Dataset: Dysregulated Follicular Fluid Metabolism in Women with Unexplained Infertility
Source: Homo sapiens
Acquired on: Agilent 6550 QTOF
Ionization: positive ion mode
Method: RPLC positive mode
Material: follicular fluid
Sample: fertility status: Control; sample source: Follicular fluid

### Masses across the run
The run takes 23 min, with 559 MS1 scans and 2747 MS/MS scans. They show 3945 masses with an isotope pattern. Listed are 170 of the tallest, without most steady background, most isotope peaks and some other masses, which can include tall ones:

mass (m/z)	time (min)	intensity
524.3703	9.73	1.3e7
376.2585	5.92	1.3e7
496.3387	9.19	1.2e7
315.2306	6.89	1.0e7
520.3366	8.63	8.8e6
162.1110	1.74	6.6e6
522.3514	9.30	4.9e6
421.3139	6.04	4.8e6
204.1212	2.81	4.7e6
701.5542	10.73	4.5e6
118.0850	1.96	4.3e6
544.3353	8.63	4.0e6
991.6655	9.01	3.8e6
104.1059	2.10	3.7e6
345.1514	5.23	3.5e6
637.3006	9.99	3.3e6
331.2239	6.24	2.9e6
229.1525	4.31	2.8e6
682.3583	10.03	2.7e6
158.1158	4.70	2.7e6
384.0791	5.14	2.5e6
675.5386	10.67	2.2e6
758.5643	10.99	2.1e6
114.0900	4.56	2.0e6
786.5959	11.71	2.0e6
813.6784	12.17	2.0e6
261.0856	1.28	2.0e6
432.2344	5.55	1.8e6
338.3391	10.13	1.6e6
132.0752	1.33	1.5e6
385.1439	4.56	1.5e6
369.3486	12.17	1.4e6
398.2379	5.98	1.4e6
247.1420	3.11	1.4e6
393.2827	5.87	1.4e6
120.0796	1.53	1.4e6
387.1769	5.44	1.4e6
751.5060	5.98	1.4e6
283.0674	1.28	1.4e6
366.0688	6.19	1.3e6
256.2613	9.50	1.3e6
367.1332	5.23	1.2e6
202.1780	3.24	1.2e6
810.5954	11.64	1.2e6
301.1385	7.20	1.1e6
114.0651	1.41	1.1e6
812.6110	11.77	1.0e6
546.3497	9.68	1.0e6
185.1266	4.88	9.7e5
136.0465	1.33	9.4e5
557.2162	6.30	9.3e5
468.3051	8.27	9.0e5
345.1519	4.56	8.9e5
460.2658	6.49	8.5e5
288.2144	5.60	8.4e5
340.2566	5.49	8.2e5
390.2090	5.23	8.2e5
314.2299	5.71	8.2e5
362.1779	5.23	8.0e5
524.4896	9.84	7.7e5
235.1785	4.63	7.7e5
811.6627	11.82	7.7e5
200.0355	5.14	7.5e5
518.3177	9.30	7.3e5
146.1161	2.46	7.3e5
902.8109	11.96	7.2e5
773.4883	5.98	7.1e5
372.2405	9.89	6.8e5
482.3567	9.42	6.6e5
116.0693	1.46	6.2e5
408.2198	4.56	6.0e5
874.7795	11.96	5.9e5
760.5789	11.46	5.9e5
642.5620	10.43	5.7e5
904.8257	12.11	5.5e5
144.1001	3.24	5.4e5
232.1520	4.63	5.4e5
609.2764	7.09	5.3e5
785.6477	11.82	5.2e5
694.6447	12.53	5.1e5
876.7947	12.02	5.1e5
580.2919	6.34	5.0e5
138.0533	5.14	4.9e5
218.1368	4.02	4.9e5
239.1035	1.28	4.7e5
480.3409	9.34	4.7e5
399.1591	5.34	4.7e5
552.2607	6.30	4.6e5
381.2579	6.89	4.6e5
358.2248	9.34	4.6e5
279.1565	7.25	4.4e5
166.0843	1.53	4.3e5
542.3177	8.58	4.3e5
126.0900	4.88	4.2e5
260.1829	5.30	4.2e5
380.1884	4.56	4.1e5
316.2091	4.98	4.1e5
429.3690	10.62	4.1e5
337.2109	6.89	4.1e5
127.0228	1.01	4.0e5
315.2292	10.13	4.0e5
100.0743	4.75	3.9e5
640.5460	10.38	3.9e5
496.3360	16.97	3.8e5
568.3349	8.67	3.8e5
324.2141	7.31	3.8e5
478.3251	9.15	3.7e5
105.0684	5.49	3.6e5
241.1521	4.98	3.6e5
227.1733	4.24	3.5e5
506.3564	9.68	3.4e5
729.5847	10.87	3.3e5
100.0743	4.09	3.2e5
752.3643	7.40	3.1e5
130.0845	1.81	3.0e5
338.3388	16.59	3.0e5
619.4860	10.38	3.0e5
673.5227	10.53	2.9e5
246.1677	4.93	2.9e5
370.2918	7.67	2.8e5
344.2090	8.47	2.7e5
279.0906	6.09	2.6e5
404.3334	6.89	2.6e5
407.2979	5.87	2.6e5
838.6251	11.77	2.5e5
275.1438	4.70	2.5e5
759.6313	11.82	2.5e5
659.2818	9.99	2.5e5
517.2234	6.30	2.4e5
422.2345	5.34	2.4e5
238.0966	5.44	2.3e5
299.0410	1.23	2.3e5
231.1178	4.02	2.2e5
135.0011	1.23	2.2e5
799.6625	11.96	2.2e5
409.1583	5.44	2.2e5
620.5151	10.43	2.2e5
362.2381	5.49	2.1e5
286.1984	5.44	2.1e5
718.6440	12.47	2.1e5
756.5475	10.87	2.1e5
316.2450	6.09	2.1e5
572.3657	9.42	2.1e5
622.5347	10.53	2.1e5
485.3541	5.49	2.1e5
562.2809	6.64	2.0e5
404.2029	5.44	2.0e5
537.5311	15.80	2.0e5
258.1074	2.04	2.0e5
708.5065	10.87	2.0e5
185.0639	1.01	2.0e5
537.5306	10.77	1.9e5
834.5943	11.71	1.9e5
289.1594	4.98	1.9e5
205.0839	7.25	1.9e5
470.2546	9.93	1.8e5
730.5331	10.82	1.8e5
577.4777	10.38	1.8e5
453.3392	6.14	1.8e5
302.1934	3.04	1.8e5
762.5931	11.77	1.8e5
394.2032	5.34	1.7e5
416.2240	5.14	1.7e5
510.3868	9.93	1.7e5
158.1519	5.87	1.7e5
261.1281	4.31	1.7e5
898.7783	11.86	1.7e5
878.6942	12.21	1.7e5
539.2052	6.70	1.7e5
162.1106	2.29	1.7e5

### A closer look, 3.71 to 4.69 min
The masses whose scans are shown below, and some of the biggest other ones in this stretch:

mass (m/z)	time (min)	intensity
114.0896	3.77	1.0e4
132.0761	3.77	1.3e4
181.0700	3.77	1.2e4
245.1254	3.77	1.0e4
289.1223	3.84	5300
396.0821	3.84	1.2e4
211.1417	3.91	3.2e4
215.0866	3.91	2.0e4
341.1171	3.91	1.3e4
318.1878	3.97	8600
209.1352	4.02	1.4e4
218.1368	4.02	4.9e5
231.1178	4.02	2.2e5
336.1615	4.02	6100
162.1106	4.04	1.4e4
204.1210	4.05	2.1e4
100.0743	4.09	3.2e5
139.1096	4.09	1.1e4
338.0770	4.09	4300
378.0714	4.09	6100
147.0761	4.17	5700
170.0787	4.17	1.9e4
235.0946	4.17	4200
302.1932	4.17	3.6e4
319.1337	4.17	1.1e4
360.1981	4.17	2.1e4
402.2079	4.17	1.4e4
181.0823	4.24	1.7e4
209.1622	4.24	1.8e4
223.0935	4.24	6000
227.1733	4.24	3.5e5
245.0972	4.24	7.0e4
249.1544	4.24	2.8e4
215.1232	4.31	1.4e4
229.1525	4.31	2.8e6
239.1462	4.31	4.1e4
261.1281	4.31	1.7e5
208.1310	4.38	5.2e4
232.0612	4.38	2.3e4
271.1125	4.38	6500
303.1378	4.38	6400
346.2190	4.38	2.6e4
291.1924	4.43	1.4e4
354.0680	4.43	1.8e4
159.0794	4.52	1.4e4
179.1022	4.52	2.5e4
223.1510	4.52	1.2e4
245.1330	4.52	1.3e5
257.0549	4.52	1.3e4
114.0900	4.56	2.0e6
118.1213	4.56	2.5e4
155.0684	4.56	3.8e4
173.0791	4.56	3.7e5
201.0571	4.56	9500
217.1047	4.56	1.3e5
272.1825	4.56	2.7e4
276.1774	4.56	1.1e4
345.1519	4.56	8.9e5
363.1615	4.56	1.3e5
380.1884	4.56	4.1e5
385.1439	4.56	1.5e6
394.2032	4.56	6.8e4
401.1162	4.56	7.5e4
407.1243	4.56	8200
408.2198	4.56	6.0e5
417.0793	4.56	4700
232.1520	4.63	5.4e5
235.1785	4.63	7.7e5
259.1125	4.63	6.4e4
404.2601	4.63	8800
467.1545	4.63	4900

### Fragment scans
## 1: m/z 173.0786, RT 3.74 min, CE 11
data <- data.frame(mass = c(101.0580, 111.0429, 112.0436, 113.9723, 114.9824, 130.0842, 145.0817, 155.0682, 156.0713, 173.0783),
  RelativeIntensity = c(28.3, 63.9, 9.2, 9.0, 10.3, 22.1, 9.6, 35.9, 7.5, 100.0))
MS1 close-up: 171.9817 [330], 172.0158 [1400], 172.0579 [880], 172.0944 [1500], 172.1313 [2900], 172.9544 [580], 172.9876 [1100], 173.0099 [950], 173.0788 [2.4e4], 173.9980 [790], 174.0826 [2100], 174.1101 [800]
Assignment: Best ion formula, uncertain: C8H13O4+. (p = 0.64).
Peak formulas, by exact mass:
  m/z 101.0580 C5H9O2+ loss of C3H4O2
  m/z 111.0429 C6H7O2+ loss of C2H6O2
  m/z 155.0682 C8H11O3+ loss of H2O
  m/z 173.0783 C8H13O4+ (precursor)

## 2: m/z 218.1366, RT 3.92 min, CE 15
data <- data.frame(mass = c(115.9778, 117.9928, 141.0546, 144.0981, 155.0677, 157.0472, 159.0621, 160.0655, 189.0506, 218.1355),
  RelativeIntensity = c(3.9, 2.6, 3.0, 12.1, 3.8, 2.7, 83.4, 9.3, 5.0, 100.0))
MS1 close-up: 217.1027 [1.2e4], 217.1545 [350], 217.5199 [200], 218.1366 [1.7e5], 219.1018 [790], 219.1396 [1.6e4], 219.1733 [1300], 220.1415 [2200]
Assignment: Composition C10H20NO4+; not identified further. A better scan would help confirm this.

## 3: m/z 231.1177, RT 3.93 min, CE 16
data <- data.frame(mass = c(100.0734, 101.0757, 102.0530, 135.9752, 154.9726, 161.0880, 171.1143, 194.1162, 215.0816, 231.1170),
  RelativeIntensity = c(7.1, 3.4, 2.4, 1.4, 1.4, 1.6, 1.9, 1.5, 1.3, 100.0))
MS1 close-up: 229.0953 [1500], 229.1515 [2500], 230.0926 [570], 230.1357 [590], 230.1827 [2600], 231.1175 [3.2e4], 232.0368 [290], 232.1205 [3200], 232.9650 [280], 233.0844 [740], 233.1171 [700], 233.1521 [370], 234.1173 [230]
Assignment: Best ion formula, uncertain: C9H20NaO5+. This ion alone may not settle the call.

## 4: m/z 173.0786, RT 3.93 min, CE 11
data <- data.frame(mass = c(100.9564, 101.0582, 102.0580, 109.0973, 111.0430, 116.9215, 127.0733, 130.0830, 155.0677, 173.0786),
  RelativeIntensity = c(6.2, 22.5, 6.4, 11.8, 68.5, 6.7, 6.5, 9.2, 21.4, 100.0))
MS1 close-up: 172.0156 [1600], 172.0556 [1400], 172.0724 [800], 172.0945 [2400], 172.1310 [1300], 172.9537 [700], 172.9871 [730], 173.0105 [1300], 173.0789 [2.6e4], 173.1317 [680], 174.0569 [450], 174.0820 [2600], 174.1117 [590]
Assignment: Best ion formula, uncertain: C8H13O4+. This spectrum alone may not be enough to confirm it. (p = 0.84).
Peak formulas, by exact mass:
  m/z 101.0582 C5H9O2+ loss of C3H4O2
  m/z 111.0430 C6H7O2+ loss of C2H6O2
  m/z 127.0733 C7H11O2+ loss of CH2O2
  m/z 155.0677 C8H11O3+ loss of H2O
  m/z 173.0786 C8H13O4+ (precursor)
Ranked candidates:
  7% 6-(2-hydroxyethoxy)-6-oxohexanoic acid, O=C(O)CCCCC(=O)OCCO as [M+H-H2O]+
  6% 1,4-dioxecane-5,10-dione, O=C1CCCCC(=O)OCCO1 as [M+H]+
  87% none of these

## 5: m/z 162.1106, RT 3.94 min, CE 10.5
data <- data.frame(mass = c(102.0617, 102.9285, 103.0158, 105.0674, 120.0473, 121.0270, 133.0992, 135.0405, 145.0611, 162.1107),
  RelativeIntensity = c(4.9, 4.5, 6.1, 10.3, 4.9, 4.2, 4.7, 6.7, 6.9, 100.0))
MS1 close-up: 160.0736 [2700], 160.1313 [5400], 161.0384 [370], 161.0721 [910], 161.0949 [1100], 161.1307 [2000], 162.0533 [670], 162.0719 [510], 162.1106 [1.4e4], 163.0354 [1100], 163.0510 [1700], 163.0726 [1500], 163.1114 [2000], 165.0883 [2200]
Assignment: Best ion formula, uncertain: C7H16NO3+. A better scan would help confirm this.

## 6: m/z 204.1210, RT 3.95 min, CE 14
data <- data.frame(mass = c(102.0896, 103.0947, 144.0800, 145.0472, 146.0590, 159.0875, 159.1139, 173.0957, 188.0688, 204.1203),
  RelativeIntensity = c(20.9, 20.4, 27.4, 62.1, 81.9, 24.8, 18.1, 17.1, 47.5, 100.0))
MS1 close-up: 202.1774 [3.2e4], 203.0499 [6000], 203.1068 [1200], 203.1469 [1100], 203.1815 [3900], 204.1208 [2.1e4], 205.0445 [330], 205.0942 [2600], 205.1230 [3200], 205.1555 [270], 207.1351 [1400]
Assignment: Best ion formula, uncertain: C9H18NO4+. This spectrum alone may not be enough to confirm it.

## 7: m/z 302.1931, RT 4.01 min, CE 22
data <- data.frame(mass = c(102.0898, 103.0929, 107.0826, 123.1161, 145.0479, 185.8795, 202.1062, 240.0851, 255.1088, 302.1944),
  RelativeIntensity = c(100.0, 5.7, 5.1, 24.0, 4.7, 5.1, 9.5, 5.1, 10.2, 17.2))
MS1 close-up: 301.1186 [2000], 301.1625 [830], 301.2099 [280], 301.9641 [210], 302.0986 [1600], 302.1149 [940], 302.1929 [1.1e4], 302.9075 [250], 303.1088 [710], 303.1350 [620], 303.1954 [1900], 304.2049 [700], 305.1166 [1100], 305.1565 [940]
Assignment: Best ion formula, uncertain: C15H28NO5+. (p = 0.74).
Peak formulas, by exact mass:
  m/z 102.0898 C5H12NO+
  m/z 123.1161 C9H15+
  m/z 145.0479 C6H9O4+
  m/z 202.1062 C9H16NO4+
  m/z 302.1944 C15H28NO5+ (precursor)

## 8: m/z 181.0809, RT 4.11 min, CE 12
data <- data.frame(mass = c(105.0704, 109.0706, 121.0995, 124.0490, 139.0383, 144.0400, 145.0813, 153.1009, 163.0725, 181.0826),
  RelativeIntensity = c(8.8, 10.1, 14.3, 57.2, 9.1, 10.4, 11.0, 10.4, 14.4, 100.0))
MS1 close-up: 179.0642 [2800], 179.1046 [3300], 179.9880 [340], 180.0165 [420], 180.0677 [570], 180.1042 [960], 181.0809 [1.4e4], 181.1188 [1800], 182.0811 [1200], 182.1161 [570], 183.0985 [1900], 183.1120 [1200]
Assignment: Unknown.

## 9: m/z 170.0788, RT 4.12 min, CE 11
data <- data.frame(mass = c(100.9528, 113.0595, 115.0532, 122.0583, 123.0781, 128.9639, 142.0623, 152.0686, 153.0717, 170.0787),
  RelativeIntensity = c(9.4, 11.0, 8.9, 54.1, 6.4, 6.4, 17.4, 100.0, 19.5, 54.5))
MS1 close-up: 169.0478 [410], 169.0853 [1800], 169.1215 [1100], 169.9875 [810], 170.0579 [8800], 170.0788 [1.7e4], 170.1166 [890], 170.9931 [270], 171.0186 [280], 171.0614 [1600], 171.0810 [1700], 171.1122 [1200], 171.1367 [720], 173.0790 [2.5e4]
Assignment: Best ion formula, uncertain: C8H12NO3+. This spectrum alone may not be enough to confirm it. (p = 0.65).
Peak formulas, by exact mass:
  m/z 122.0583 C7H8NO+ loss of CH4O2
  m/z 152.0686 C8H10NO2+ loss of H2O
  m/z 170.0787 C8H12NO3+ (precursor)
Ranked candidates for C8H11NO3 [M+H]+:
  23% pyridoxine, Cc1ncc(CO)c(CO)c1O
  3% Norepinephrine, NCC(O)c1ccc(O)c(O)c1
  74% none of these

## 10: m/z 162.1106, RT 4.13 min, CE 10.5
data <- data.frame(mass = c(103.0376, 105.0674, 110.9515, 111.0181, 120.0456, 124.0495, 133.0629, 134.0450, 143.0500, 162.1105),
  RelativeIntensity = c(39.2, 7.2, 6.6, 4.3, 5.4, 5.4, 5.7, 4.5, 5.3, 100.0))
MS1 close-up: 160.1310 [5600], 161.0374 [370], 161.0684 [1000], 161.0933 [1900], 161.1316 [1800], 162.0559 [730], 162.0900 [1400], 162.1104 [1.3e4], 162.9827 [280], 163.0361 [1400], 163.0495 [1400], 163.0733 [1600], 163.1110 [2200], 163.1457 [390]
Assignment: Best ion formula, uncertain: C7H16NO3+.

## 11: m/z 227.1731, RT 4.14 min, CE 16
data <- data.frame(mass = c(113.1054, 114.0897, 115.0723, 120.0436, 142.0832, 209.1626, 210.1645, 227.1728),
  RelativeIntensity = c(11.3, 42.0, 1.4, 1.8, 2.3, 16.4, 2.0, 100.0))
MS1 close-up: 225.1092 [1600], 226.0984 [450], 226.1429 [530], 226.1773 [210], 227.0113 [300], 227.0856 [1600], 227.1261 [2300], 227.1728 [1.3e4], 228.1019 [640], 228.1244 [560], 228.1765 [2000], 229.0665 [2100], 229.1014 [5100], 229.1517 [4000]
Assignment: Composition C12H23N2O2+; not identified further. A better scan would help confirm this. (p = 0.97).
Peak formulas, by exact mass:
  m/z 113.1054 C6H13N2+
  m/z 114.0897 C6H12NO+
  m/z 120.0436 C7H6NO+
  m/z 209.1626 C12H21N2O+ loss of H2O
  m/z 227.1728 C12H23N2O2+ (precursor)

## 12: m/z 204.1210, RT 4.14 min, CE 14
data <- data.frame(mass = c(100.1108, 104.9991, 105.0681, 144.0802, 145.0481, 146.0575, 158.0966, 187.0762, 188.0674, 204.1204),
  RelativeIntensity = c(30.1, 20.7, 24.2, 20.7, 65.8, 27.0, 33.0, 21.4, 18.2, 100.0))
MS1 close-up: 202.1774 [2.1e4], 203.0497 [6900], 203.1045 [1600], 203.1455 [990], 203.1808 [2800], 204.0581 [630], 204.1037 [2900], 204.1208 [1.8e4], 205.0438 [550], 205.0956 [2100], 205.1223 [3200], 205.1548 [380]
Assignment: Best ion formula, uncertain: C9H18NO4+.

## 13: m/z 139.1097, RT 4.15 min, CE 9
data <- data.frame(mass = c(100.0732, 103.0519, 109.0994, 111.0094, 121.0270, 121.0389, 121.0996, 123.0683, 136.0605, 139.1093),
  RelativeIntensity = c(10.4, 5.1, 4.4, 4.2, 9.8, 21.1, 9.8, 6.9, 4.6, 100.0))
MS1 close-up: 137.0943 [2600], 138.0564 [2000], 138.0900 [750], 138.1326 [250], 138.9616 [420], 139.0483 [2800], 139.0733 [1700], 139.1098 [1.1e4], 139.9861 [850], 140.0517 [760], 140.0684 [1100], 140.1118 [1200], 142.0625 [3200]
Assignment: Best ion formula, uncertain: C9H15O+. A better scan would help confirm this.

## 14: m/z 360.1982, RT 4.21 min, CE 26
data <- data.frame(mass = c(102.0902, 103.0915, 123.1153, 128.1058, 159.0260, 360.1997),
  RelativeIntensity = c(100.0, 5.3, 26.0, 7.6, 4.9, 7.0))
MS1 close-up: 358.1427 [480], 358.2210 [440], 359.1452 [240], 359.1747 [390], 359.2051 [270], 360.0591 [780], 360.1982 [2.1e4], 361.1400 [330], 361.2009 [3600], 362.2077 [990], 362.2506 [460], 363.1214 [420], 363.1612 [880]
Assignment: Ion C17H30NO7+, likely [M+H]+ of C17H29NO7; structure open. (p = 0.89).
Peak formulas, by exact mass:
  m/z 102.0902 C5H12NO+
  m/z 123.1153 C9H15+
  m/z 128.1058 C7H14NO+
  m/z 159.0260 C6H7O5+
  m/z 360.1997 C17H30NO7+ (precursor)
Ranked candidates for C17H29NO7 [M+H]+:
  13% CC1(C)CC(OC(=O)CC(CC(=O)O)C(=O)O)CC(C)(C)N1CCO (in silico)
  87% none of these

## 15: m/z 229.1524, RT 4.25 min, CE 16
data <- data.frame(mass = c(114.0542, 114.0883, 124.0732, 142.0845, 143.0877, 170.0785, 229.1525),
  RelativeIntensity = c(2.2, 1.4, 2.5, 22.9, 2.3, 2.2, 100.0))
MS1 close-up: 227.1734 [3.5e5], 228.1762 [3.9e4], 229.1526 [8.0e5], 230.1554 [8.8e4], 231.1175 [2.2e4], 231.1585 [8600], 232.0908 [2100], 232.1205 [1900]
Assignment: Composition C11H21N2O3+; not identified further. (p = 0.99).
Peak formulas, by exact mass:
  m/z 114.0542 C5H8NO2+
  m/z 124.0732 C7H10NO+
  m/z 142.0845 C7H12NO2+ loss of C4H9NO
  m/z 170.0785 C8H12NO3+ loss of C3H9N
  m/z 229.1525 C11H21N2O3+ (precursor)
Ranked candidates:
  55% Tmap, CC(C(=O)N1CCCC1C(=O)[O-])[N+](C)(C)C as [M]+
  3% C[N+](C)(C)CCC(=O)N1CCCC1C(=O)O as [M]+ (in silico)
  42% none of these

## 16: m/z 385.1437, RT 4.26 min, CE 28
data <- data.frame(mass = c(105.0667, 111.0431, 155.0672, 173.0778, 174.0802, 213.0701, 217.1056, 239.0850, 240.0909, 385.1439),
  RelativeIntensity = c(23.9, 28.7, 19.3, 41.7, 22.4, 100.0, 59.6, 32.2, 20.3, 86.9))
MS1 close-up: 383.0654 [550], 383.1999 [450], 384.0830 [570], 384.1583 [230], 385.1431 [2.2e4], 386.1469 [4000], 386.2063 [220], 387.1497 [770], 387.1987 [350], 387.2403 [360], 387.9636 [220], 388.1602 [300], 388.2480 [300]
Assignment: Ion C16H26NaO9+, likely [M+Na]+ of C16H26O9; structure open. (p = 0.93). Likely class: Carboxylic acids and derivatives. A better scan would help confirm this.
Peak formulas, by exact mass:
  m/z 111.0431 C6H7O2+
  m/z 173.0778 C8H13O4+
  m/z 213.0701 C8H14NaO5+
  m/z 217.1056 C10H17O5+
  m/z 239.0850 C10H16NaO5+
  m/z 385.1439 C16H26NaO9+ (precursor)
Ranked candidates for C16H26O9 [M+Na]+:
  17% O=C(O)CCCCC(=O)OCCOC(=O)CCCCC(=O)OCCO (in silico)
  83% none of these

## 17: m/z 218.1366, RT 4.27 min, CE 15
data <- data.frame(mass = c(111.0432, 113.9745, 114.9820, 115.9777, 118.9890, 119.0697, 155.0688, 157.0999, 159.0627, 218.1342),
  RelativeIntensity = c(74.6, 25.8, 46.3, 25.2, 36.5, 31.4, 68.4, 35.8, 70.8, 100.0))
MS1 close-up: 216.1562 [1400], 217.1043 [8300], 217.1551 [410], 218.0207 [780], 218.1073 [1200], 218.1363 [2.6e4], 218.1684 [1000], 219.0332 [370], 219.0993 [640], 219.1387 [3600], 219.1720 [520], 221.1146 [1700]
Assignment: Losses from the precursor: C3H9N to 159.0627. By mass alone: 119.0697 C5H11O3+. Tentative formulas, best first: C10H20NO4+ 0.42.

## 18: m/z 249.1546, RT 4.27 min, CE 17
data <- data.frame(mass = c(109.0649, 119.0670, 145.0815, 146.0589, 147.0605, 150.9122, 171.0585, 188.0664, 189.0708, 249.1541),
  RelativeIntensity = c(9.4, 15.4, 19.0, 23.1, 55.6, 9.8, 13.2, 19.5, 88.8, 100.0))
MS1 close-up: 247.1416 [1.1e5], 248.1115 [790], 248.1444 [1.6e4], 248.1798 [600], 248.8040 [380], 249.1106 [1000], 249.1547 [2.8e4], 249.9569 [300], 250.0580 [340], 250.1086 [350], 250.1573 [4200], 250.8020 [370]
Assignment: Comes out with scan 11, and the two masses fit one molecule, C12H22N2O2, as [M+H]+ there and [M+Na]+ here. The ion is then C12H22N2NaO2+.

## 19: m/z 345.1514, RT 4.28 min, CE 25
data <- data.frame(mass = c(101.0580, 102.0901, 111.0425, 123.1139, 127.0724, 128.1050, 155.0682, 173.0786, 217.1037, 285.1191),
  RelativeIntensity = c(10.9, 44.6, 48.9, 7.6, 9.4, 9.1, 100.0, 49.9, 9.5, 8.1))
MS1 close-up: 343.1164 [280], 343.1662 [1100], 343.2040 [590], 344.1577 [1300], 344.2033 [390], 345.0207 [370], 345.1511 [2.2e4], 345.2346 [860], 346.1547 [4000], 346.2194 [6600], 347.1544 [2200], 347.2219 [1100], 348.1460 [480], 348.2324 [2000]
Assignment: Best ion formula, uncertain: C16H25O8+. (p = 0.67).
Peak formulas, by exact mass:
  m/z 101.0580 C5H9O2+
  m/z 111.0425 C6H7O2+
  m/z 155.0682 C8H11O3+
  m/z 173.0786 C8H13O4+
  m/z 217.1037 C10H17O5+

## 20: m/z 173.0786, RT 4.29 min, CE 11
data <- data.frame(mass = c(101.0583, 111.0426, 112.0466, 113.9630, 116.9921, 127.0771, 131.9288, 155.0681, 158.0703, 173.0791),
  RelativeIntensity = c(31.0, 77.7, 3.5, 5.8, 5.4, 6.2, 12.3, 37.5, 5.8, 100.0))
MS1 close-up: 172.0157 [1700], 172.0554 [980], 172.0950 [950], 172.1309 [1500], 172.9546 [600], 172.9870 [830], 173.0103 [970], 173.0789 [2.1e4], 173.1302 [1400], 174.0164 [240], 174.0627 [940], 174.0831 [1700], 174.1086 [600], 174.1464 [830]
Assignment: Appears at about the same time as scan 16, which has this ion among its fragments, so it may be a piece broken off in the ion source. Without that clue: Best ion formula, uncertain: C8H13O4+. This spectrum alone may not be enough to confirm it. (p = 0.83).
Peak formulas, by exact mass:
  m/z 101.0583 C5H9O2+ loss of C3H4O2
  m/z 111.0426 C6H7O2+ loss of C2H6O2
  m/z 155.0681 C8H11O3+ loss of H2O
  m/z 173.0791 C8H13O4+ (precursor)
Ranked candidates:
  7% 6-(2-hydroxyethoxy)-6-oxohexanoic acid, O=C(O)CCCCC(=O)OCCO as [M+H-H2O]+
  6% 1,4-dioxecane-5,10-dione, O=C1CCCCC(=O)OCCO1 as [M+H]+
  87% none of these

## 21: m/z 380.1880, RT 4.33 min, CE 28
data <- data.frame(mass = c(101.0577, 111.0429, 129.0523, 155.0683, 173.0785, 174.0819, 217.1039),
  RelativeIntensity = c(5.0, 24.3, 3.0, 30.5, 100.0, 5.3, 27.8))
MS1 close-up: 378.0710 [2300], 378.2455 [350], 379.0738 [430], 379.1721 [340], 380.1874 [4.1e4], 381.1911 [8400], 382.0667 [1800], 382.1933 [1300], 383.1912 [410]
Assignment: Appears at about the same time as scan 16, and together they fit one molecule, C16H26O9, as [M+Na]+ there and [M+NH4]+ here. Tentatively O=C(O)CCCCC(=O)OCCOCCOC(=O)CCCCC(=O)O (C16H26O9, [M+NH4]+). (p = 0.62). Likely class: Carboxylic acids and derivatives.
Peak formulas, by exact mass:
  m/z 101.0577 C5H9O2+
  m/z 111.0429 C6H7O2+
  m/z 155.0683 C8H11O3+
  m/z 173.0785 C8H13O4+
  m/z 217.1039 C10H17O5+
Ranked candidates for C16H26O9 [M+NH4]+:
  62% O=C(O)CCCCC(=O)OCCOCCOC(=O)CCCCC(=O)O
  38% none of these

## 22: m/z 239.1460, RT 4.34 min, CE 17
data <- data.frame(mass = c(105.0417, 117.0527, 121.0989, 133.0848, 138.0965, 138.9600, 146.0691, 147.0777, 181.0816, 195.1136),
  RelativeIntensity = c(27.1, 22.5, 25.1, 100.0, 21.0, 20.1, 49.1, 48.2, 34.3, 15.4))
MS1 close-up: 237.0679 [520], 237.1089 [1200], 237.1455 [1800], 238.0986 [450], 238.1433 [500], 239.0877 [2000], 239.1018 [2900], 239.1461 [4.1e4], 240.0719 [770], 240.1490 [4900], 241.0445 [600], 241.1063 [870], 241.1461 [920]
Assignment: By mass alone: 133.0848 C6H13O3+.

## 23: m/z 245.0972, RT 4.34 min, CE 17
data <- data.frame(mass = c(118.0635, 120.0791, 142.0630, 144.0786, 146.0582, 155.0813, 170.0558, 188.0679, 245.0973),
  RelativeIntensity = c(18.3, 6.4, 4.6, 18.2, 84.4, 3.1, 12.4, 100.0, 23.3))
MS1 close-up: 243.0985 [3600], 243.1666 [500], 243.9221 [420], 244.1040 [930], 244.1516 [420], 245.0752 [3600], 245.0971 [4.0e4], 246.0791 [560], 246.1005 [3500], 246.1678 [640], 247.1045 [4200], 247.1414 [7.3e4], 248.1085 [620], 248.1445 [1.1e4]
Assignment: By mass alone: 120.0791 C8H10N+.

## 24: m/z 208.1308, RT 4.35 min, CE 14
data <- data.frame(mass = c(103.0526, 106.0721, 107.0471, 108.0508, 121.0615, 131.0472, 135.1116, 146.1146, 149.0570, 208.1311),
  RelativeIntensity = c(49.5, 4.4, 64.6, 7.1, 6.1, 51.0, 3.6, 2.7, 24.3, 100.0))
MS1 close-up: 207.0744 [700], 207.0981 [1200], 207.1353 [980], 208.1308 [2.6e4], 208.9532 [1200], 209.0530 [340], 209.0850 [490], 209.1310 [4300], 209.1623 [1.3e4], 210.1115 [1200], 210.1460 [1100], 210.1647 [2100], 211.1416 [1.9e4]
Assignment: Composition C12H18NO2+; not identified further. (p = 1.00).
Peak formulas, by exact mass:
  m/z 103.0526 C8H7+
  m/z 107.0471 C7H7O+
  m/z 131.0472 C9H7O+
  m/z 149.0570 C9H9O2+ loss of C3H9N
  m/z 208.1311 C12H18NO2+ (precursor)

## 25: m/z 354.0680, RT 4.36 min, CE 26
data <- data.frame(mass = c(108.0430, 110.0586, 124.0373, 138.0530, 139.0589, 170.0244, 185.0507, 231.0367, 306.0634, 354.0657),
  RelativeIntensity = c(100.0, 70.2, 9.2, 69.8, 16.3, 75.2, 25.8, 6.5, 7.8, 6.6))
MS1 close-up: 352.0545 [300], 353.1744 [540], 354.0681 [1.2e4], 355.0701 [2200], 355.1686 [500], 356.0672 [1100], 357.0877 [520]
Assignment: [M+H]+ of C15H13F2N3O3S, probably 4'-O-Demethyl pantoprazole sulfide, COc1c(CSc2nc3ccc(OC(F)F)cc3[nH]2)[nH]ccc1=O. (p = 0.85).
Peak formulas, by exact mass:
  m/z 108.0430 C6H6NO+
  m/z 110.0586 C6H8NO+
  m/z 124.0373 C6H6NO2+ (*c1[nH]ccc(=O)c1OC)
  m/z 138.0530 C7H8NO2+ (*Cc1[nH]ccc(=O)c1OC)
  m/z 170.0244 C7H8NO2S+ (*SCc1[nH]ccc(=O)c1OC)
  m/z 185.0507 C8H7F2N2O+ (*c1nc2ccc(OC(F)F)cc2[nH]1)
  m/z 306.0634 C14H10F2N3O3+ loss of CH4S
  m/z 354.0657 C15H14F2N3O3S+ (precursor)
Ranked candidates for C15H13F2N3O3S [M+H]+:
  85% 4'-O-Demethyl pantoprazole sulfide, COc1c(CSc2nc3ccc(OC(F)F)cc3[nH]2)[nH]ccc1=O
  15% none of these

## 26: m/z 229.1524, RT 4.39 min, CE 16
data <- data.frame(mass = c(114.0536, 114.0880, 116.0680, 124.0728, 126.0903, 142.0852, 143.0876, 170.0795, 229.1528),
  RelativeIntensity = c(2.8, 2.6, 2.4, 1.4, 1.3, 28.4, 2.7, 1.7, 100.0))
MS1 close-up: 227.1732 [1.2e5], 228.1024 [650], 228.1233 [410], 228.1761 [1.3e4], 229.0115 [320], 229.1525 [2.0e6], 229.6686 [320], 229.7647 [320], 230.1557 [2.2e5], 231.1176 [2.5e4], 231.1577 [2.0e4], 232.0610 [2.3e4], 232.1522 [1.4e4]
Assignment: Composition C11H21N2O3+; not identified further. (p = 0.99).
Peak formulas, by exact mass:
  m/z 114.0536 C5H8NO2+
  m/z 126.0903 C7H12NO+
  m/z 142.0852 C7H12NO2+ loss of C4H9NO
  m/z 170.0795 C8H12NO3+ loss of C3H9N
  m/z 229.1528 C11H21N2O3+ (precursor)
Ranked candidates:
  55% Tmap, CC(C(=O)N1CCCC1C(=O)[O-])[N+](C)(C)C as [M]+
  3% C[N+](C)(C)CCC(=O)N1CCCC1C(=O)O as [M]+ (in silico)
  42% none of these

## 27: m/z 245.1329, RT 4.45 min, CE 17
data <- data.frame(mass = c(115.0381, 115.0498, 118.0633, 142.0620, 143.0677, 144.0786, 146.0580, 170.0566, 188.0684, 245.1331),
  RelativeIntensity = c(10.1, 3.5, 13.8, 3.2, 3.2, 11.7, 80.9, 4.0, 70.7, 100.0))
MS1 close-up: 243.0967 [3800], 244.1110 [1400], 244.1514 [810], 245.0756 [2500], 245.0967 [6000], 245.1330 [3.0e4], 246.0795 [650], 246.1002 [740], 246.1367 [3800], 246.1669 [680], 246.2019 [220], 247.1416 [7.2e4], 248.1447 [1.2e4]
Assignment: Not annotated.

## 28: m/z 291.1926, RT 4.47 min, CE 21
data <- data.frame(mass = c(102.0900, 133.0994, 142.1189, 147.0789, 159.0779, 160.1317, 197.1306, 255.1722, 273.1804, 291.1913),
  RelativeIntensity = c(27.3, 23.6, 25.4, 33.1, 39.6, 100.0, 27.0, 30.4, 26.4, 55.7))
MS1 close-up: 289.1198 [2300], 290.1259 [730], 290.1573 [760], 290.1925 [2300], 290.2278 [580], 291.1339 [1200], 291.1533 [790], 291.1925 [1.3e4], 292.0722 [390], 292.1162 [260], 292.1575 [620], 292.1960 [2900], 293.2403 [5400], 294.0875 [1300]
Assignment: Composition C18H27O3+; not identified further.

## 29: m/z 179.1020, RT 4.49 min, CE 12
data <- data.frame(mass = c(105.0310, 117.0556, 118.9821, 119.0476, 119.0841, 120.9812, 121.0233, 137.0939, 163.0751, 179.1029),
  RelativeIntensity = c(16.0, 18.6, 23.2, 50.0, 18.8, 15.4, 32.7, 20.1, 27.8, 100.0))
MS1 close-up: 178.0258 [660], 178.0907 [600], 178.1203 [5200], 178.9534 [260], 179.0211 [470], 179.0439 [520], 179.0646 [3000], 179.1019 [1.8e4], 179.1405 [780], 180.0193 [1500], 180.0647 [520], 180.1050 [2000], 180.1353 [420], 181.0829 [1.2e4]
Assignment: No annotation.

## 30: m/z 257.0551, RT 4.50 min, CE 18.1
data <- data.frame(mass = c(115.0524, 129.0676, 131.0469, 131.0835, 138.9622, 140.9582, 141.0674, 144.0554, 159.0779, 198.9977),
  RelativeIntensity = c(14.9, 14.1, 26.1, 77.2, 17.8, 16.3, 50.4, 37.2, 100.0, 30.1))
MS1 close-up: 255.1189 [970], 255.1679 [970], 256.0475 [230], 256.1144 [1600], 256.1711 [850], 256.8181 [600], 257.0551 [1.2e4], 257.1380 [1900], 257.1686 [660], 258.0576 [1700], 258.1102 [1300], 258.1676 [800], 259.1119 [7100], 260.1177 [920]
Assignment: Best ion formula, uncertain: C11H14O5P+. (p = 0.61).
Peak formulas, by exact mass:
  m/z 115.0524 C9H7+
  m/z 129.0676 C10H9+
  m/z 131.0469 C9H7O+
  m/z 131.0835 C10H11+
  m/z 141.0674 C11H9+
  m/z 144.0554 C10H8O+•
  m/z 159.0779 C11H11O+ loss of H3PO4

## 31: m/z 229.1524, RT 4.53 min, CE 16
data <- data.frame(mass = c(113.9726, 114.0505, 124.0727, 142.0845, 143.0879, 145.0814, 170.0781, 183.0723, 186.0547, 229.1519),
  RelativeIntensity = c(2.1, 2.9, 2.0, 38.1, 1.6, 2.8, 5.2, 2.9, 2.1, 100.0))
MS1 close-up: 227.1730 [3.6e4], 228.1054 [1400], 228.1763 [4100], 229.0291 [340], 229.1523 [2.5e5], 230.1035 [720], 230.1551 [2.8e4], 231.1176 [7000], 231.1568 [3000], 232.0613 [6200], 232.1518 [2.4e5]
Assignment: Tentatively Tmap, CC(C(=O)N1CCCC1C(=O)[O-])[N+](C)(C)C (C11H21N2O3, [M]+). A better scan would help confirm this. (p = 0.63).
Peak formulas, by exact mass:
  m/z 142.0845 C7H12NO2+ loss of C4H9NO
  m/z 229.1519 C11H21N2O3+ (precursor)
Ranked candidates for C11H20N2O3 [M]+:
  63% Tmap, CC(C(=O)N1CCCC1C(=O)[O-])[N+](C)(C)C
  37% none of these

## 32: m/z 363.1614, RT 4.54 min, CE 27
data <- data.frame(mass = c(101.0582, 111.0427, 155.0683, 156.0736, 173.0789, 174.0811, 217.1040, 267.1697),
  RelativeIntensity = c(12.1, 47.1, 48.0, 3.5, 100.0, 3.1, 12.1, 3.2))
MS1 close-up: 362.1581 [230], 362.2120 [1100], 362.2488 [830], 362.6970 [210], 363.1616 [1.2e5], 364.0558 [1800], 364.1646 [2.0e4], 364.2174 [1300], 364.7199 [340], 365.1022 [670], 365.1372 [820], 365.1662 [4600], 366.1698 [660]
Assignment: This mass peaks at the same time as that of scan 21, and the two masses fit one molecule, C16H26O9, as [M+NH4]+ there and [M+H]+ here. Tentatively O=C(O)CCCCC(=O)OCCOCCOC(=O)CCCCC(=O)O (C16H26O9, [M+H]+). (p = 0.56). Likely class: Carboxylic acids and derivatives.
Peak formulas, by exact mass:
  m/z 101.0582 C5H9O2+
  m/z 111.0427 C6H7O2+
  m/z 155.0683 C8H11O3+
  m/z 173.0789 C8H13O4+
  m/z 217.1040 C10H17O5+
Ranked candidates for C16H26O9 [M+H]+:
  56% O=C(O)CCCCC(=O)OCCOCCOC(=O)CCCCC(=O)O
  44% none of these

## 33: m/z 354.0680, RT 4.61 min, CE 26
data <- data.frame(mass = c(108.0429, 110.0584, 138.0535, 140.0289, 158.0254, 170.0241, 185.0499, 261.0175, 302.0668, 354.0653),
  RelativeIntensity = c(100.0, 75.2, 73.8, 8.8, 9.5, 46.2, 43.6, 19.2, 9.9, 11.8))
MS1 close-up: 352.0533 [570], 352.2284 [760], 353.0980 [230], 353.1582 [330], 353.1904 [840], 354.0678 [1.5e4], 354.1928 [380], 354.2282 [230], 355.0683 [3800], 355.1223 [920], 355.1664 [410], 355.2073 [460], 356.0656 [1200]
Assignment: [M+H]+ of C15H13F2N3O3S, probably 4'-O-Demethyl pantoprazole sulfide, COc1c(CSc2nc3ccc(OC(F)F)cc3[nH]2)[nH]ccc1=O. (p = 0.83).
Peak formulas, by exact mass:
  m/z 108.0429 C6H6NO+
  m/z 110.0584 C6H8NO+
  m/z 140.0289 C7H4F2N+
  m/z 170.0241 C7H8NO2S+ (*SCc1[nH]ccc(=O)c1OC)
  m/z 261.0175 C11H7N3O3S+•
  m/z 354.0653 C15H14F2N3O3S+ (precursor)
Ranked candidates for C15H13F2N3O3S [M+H]+:
  83% 4'-O-Demethyl pantoprazole sulfide, COc1c(CSc2nc3ccc(OC(F)F)cc3[nH]2)[nH]ccc1=O
  17% none of these

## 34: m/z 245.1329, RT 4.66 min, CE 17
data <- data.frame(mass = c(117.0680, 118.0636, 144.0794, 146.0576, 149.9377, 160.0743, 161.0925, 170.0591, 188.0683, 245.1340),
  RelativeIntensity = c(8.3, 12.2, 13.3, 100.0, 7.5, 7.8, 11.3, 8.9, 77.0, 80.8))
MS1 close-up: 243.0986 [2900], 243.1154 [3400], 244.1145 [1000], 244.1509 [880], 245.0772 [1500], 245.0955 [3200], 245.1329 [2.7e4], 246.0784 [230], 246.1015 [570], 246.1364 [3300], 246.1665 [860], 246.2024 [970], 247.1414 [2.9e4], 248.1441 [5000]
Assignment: By mass alone: 117.0680 C9H9+.

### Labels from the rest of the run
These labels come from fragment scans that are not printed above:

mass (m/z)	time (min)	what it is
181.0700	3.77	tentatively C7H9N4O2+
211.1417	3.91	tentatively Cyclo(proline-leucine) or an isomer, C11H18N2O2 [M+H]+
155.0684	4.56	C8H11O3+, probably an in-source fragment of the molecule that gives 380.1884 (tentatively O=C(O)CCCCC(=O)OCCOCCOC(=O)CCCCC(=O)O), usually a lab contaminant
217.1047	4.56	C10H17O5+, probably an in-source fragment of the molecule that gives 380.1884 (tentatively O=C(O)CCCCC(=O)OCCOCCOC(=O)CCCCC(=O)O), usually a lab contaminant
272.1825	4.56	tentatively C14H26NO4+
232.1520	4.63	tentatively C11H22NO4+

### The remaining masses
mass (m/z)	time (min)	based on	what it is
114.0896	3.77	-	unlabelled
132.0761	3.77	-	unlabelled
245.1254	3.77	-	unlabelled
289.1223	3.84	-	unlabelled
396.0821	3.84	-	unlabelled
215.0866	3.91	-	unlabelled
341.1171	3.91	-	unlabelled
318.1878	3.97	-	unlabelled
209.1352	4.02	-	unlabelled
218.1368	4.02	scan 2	probably C10H20NO4+
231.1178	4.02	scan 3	tentatively C9H20NaO5+
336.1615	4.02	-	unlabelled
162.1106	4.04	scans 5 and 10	tentatively C7H16NO3+
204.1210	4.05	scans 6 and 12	tentatively C9H18NO4+
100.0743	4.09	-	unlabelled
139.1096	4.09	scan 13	tentatively C9H15O+
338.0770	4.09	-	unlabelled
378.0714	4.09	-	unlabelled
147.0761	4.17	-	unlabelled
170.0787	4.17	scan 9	tentatively C8H12NO3+
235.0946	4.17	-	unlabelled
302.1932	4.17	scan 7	tentatively C15H28NO5+
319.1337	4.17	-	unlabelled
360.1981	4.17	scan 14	probably C17H29NO7 [M+H]+
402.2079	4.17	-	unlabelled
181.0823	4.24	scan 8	unlabelled
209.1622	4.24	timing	probably [M+H-H2O]+ of the molecule that gives 227.1733 (C12H22N2O2)
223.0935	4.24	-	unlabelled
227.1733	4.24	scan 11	probably C12H23N2O2+, which with 249.1544 and 209.1622 fits [M+H]+ of C12H22N2O2
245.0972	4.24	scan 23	unlabelled
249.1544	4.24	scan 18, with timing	probably [M+Na]+ of the molecule that gives 227.1733 (C12H22N2O2)
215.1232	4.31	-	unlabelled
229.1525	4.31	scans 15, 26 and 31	tentatively Tmap, C11H21N2O3 [M]+
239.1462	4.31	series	likely an ethoxylated polymer, in a series with steps of C2H4O
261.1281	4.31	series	likely an ethoxylated polymer, in a series with steps of C2H4O
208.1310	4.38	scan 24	C12H18NO2+
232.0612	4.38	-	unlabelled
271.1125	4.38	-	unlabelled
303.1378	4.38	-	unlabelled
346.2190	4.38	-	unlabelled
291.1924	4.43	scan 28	probably C18H27O3+
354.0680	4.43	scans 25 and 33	likely 4'-O-Demethyl pantoprazole sulfide, C15H13F2N3O3S [M+H]+
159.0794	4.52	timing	probably an in-source fragment of the molecule that gives 291.1924 (C18H27O3+)
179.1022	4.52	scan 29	unlabelled
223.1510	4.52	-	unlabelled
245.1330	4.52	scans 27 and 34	unlabelled
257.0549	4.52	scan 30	tentatively C11H14O5P+
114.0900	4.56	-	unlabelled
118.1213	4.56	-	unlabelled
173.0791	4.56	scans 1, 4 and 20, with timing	C8H13O4+, probably an in-source fragment of the molecule that gives 380.1884 (tentatively O=C(O)CCCCC(=O)OCCOCCOC(=O)CCCCC(=O)O), usually a lab contaminant
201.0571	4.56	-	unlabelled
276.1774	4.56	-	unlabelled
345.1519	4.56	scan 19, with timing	probably [M+H-H2O]+ of the molecule that gives 380.1884 (tentatively O=C(O)CCCCC(=O)OCCOCCOC(=O)CCCCC(=O)O), usually a lab contaminant
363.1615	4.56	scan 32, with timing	probably [M+H]+ of the molecule that gives 380.1884 (tentatively O=C(O)CCCCC(=O)OCCOCCOC(=O)CCCCC(=O)O), usually a lab contaminant
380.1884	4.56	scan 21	tentatively O=C(O)CCCCC(=O)OCCOCCOC(=O)CCCCC(=O)O, C16H26O9 [M+NH4]+, usually a lab contaminant
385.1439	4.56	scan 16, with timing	probably [M+Na]+ of the molecule that gives 380.1884 (tentatively O=C(O)CCCCC(=O)OCCOCCOC(=O)CCCCC(=O)O), usually a lab contaminant
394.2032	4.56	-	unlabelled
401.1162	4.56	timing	probably [M+K]+ of the molecule that gives 380.1884 (tentatively O=C(O)CCCCC(=O)OCCOCCOC(=O)CCCCC(=O)O), usually a lab contaminant
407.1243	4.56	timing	probably [M+2Na-H]+ of the molecule that gives 380.1884 (tentatively O=C(O)CCCCC(=O)OCCOCCOC(=O)CCCCC(=O)O), usually a lab contaminant
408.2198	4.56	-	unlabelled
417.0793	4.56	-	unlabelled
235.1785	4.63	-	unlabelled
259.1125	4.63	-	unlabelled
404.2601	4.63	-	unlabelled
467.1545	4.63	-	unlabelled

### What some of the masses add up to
- At 4.24 min, 3 masses probably come from one molecule, C12H22N2O2: 227.1733 [M+H]+, 249.1544 [M+Na]+ and 209.1622 [M+H-H2O]+.
- At 4.56 min, 9 masses probably come from one molecule, tentatively O=C(O)CCCCC(=O)OCCOCCOC(=O)CCCCC(=O)O (C16H26O9), usually a lab contaminant: 380.1884 [M+NH4]+, 363.1615 [M+H]+, 385.1439 [M+Na]+, 401.1162 [M+K]+, 345.1519 [M+H-H2O]+, 407.1243 [M+2Na-H]+, 155.0684 fragment, 173.0791 fragment and 217.1047 fragment.